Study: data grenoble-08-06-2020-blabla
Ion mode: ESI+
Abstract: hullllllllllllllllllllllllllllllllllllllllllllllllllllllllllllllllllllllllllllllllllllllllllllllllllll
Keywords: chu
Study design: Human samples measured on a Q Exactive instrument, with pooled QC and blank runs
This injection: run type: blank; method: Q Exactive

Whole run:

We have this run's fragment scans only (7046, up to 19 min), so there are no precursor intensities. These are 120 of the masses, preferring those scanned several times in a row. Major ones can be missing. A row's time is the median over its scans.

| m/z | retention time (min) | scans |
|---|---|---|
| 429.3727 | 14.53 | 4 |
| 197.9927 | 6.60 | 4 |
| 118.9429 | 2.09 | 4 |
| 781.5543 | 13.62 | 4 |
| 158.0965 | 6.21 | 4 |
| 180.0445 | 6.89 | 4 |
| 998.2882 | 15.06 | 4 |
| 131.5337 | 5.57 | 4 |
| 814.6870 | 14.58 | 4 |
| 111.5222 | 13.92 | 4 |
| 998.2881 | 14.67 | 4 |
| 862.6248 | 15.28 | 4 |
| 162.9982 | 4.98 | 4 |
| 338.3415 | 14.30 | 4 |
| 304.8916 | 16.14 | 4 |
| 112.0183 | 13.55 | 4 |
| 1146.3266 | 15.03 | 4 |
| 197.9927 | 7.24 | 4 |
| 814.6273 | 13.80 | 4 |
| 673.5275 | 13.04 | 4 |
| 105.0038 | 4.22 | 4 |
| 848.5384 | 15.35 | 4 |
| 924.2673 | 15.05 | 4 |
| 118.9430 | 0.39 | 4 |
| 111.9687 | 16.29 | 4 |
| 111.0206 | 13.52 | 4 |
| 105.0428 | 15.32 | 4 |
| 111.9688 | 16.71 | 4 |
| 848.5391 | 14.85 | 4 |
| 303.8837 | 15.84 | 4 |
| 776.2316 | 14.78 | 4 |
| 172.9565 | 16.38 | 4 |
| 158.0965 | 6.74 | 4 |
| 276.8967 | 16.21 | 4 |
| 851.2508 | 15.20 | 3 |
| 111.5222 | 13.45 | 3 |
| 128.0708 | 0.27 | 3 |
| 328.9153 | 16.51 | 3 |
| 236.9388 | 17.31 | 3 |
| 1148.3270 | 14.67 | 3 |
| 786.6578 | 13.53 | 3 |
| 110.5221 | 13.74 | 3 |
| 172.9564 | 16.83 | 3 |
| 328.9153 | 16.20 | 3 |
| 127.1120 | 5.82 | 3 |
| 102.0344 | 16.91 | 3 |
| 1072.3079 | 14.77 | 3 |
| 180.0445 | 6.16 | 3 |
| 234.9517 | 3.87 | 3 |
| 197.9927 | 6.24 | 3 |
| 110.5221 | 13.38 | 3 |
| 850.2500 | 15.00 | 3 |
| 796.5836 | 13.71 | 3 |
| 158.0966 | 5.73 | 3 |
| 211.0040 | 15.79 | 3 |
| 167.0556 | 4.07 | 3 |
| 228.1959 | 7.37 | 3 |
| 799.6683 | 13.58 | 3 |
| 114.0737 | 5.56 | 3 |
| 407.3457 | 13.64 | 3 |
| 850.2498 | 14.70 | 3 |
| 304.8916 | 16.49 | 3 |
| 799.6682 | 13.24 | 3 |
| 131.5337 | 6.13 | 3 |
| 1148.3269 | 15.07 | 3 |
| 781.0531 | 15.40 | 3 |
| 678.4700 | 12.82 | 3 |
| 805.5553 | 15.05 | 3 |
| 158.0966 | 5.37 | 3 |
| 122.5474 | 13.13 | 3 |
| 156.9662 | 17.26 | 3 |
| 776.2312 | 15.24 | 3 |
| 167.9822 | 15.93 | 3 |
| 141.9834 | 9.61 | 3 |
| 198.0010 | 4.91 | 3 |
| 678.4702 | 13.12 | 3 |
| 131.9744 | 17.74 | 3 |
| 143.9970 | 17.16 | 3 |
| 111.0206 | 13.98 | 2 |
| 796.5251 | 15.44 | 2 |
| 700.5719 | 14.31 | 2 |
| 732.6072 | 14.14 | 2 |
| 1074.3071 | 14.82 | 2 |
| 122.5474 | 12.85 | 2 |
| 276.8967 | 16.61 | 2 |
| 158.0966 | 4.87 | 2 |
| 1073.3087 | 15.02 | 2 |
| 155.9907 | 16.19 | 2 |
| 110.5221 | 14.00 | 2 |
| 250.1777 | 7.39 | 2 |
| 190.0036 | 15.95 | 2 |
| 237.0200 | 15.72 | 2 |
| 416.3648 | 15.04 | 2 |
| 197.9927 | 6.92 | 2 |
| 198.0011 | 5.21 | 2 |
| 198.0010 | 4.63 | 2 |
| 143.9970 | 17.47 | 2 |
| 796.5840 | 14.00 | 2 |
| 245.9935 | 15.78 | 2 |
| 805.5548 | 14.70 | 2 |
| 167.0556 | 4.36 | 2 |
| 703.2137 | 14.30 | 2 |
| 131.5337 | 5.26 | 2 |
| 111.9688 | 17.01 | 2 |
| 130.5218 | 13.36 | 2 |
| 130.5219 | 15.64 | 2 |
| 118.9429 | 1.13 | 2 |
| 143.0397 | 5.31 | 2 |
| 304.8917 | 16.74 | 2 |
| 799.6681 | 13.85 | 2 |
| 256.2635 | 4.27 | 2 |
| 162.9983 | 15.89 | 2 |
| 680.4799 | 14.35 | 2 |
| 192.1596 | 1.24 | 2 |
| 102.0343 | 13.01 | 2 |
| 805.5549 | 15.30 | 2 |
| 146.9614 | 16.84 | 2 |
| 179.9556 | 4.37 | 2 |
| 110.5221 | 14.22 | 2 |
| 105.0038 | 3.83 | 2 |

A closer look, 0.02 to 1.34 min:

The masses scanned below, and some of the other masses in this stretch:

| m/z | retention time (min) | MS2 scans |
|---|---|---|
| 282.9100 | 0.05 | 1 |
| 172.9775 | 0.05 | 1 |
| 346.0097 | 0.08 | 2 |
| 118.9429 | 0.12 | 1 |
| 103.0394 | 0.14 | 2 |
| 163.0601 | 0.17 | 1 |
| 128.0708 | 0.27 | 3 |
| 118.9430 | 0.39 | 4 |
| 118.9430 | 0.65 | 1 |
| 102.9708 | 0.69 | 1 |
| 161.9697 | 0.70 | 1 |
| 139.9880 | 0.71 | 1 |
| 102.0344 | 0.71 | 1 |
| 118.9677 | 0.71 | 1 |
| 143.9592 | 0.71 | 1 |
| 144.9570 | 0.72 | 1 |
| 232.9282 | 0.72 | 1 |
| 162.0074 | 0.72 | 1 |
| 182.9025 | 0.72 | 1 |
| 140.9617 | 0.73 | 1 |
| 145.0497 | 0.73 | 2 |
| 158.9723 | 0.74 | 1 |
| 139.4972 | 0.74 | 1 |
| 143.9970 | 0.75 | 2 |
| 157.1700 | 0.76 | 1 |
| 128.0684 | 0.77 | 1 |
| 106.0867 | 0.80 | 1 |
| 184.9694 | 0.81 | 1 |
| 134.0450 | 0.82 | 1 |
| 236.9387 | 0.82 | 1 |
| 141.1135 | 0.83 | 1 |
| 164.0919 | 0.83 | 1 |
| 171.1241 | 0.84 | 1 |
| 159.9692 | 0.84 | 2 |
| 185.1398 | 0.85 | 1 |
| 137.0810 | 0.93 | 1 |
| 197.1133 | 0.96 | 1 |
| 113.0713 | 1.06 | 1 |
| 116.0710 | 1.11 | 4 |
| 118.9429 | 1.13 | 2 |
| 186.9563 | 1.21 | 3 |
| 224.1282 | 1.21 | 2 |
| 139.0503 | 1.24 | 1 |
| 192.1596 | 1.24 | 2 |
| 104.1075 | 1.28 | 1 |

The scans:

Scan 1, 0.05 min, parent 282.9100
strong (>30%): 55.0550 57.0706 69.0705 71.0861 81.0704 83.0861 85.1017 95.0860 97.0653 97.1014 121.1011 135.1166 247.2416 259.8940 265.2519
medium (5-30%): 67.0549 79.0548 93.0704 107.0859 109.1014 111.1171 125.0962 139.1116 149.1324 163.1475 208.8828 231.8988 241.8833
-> No confident match or formula.

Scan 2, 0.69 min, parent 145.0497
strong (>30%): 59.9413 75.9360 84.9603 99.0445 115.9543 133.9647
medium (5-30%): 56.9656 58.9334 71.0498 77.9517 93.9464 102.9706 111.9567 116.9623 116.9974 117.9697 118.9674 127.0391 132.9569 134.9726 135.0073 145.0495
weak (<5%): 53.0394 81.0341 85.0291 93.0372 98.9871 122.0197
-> Composition C6H9O4+; not identified further. Much of the strong signal is not assigned to this ion.

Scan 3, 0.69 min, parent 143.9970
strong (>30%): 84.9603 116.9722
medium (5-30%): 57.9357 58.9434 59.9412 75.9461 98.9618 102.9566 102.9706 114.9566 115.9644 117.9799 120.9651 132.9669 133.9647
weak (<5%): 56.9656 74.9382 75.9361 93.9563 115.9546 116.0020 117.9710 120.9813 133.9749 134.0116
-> Likely inorganic or metal-containing ion.

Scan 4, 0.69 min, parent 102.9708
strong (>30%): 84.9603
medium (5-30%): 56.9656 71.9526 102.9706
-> Likely inorganic or metal-containing ion.

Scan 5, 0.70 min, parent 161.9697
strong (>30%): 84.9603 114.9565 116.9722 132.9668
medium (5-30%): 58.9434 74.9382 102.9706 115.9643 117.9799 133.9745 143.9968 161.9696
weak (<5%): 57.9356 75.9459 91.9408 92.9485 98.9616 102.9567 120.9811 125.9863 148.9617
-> Likely inorganic or metal-containing ion.

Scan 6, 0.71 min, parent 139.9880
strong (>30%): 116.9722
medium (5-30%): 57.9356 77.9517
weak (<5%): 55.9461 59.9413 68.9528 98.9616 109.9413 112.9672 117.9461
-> Likely inorganic or metal-containing ion.

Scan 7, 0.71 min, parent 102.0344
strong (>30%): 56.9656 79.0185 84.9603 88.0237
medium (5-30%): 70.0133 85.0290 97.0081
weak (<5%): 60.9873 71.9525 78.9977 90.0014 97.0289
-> No confident match or formula.

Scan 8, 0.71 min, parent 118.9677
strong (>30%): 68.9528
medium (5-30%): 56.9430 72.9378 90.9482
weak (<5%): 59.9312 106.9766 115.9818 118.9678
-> Likely inorganic or metal-containing ion.

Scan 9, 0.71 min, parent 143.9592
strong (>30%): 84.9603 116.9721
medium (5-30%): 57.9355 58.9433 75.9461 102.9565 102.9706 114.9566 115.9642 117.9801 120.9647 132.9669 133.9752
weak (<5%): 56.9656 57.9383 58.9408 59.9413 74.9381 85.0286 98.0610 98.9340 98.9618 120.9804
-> Likely inorganic or metal-containing ion.

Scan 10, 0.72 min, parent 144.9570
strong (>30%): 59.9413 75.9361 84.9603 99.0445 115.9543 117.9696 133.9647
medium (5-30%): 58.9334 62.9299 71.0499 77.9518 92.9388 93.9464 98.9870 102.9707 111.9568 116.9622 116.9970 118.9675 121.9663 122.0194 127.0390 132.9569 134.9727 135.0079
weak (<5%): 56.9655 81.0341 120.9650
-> Likely inorganic or metal-containing ion.

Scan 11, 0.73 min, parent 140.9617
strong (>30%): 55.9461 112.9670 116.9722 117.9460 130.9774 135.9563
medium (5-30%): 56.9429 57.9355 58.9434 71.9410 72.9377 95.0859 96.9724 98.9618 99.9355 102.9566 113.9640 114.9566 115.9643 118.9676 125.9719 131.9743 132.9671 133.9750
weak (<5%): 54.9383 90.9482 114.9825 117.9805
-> Likely inorganic or metal-containing ion.

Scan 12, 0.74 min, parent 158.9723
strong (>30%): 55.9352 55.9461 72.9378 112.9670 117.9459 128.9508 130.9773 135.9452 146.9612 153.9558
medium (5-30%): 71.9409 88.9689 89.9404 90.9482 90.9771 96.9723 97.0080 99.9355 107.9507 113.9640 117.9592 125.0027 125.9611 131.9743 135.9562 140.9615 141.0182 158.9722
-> Likely inorganic or metal-containing ion.

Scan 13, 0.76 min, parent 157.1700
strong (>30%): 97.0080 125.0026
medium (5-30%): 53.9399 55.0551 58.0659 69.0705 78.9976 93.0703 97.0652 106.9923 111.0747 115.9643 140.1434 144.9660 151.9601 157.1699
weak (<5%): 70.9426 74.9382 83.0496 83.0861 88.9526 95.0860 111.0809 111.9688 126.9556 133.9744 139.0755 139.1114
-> Composition C9H21N2+; not identified further. Much of the strong signal is not assigned to this ion.

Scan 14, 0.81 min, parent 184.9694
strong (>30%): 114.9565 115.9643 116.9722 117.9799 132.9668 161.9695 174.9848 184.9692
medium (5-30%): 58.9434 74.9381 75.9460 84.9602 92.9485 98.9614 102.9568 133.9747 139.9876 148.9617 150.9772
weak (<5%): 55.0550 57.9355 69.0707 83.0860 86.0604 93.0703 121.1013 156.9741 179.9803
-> Likely inorganic or metal-containing ion.

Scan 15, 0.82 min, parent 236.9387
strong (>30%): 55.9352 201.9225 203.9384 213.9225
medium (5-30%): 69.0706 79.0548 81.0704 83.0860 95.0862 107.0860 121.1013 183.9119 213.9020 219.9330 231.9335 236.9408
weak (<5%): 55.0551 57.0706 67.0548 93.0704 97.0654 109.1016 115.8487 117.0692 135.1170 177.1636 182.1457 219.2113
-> Likely inorganic or metal-containing ion.

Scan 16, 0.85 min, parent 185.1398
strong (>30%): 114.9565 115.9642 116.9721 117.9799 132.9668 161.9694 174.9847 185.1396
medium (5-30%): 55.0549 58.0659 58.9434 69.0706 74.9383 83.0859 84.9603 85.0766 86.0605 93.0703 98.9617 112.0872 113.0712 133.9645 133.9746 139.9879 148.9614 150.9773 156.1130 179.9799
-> Best ion formula, uncertain: C8H17N4O+. Another ion of the same compound would help confirm this. Much of the strong signal is not assigned to this ion.

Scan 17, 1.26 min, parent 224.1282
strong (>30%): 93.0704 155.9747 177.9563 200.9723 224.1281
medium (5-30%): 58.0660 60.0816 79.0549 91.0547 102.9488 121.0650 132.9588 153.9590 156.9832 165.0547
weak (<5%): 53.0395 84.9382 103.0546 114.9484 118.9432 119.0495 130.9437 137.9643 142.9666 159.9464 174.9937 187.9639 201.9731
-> Best ion formula, uncertain: C12H18NO3+.

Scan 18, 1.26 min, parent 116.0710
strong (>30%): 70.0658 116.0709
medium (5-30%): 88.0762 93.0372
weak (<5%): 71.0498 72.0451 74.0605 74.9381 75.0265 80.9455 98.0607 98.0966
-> [M+H]+ of C5H9NO2; probably Proline, O=C(O)C1CCCN1 or a near isomer.
Structure candidates for C5H9NO2 [M+H]+, most likely first: Proline, O=C(O)C1CCCN1: 0.36; other: 0.64
Peak formulas, by exact mass: 116.0709: C5H10NO2+ (precursor); 88.0762: C4H10NO+ loss of CO; 70.0658: C4H8N+ loss of CH2O2

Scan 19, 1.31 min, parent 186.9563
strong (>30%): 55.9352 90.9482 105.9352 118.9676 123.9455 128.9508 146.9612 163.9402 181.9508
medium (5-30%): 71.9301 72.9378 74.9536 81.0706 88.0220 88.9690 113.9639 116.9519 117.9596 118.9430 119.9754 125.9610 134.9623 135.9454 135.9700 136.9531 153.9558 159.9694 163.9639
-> Likely inorganic or metal-containing ion.

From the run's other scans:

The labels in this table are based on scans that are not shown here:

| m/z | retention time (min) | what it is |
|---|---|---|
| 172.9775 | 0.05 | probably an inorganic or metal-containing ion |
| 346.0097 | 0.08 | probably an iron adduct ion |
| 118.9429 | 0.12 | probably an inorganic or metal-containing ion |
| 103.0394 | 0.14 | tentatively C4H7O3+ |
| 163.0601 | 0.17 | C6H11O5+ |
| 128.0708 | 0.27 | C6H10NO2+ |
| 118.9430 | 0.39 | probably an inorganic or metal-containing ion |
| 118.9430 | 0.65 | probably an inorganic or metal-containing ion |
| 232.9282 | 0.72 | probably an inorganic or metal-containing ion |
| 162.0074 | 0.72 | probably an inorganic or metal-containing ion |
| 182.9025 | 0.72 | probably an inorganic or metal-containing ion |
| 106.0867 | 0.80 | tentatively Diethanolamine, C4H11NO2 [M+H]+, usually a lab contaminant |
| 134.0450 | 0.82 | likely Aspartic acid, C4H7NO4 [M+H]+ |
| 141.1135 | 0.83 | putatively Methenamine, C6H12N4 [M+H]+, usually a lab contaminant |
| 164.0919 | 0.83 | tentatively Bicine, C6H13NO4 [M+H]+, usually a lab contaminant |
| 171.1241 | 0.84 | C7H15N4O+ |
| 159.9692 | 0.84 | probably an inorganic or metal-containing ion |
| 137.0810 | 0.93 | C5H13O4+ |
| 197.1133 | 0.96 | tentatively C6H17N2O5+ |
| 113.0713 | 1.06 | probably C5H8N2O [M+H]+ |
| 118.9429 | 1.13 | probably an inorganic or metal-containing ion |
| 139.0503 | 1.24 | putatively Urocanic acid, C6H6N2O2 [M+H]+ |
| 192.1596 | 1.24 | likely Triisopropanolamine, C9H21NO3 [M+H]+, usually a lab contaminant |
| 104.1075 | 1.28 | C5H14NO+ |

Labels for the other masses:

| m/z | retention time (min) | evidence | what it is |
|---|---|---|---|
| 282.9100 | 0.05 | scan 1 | unassigned |
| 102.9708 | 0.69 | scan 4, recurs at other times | probably an inorganic or metal-containing ion (perhaps background, or a peak's tail) |
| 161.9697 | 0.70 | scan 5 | probably an inorganic or metal-containing ion |
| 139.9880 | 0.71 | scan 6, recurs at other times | probably an inorganic or metal-containing ion (perhaps background, or a peak's tail) |
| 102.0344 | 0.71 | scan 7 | unassigned |
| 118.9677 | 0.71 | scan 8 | probably an inorganic or metal-containing ion |
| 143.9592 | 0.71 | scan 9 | probably an inorganic or metal-containing ion |
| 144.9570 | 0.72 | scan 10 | probably an inorganic or metal-containing ion |
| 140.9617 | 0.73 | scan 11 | probably an inorganic or metal-containing ion |
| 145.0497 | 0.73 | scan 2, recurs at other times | probably C6H9O4+ (the spectrum may be mixed) (perhaps background, or a peak's tail) |
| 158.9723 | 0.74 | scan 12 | probably an inorganic or metal-containing ion |
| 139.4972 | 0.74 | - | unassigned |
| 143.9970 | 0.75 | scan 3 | probably an inorganic or metal-containing ion |
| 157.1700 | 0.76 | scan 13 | probably C9H21N2+ (the spectrum may be mixed) |
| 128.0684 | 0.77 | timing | probably [M+Na]+ of the molecule that gives 106.0867 (tentatively Diethanolamine), usually a lab contaminant |
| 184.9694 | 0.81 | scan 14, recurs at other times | probably an inorganic or metal-containing ion (perhaps background, or a peak's tail) |
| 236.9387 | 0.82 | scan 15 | probably an inorganic or metal-containing ion |
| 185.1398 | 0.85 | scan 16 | tentatively C8H17N4O+ (the spectrum may be mixed) |
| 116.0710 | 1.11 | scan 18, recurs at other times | likely Proline or an isomer, C5H9NO2 [M+H]+ (perhaps background, or a peak's tail) |
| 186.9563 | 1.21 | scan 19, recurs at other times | probably an inorganic or metal-containing ion (perhaps background, or a peak's tail) |
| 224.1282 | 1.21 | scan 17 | tentatively C12H18NO3+ |

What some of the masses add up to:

- At 0.80 min, 2 masses probably come from one molecule, tentatively Diethanolamine (C4H11NO2), usually a lab contaminant: 106.0867 [M+H]+ and 128.0684 [M+Na]+.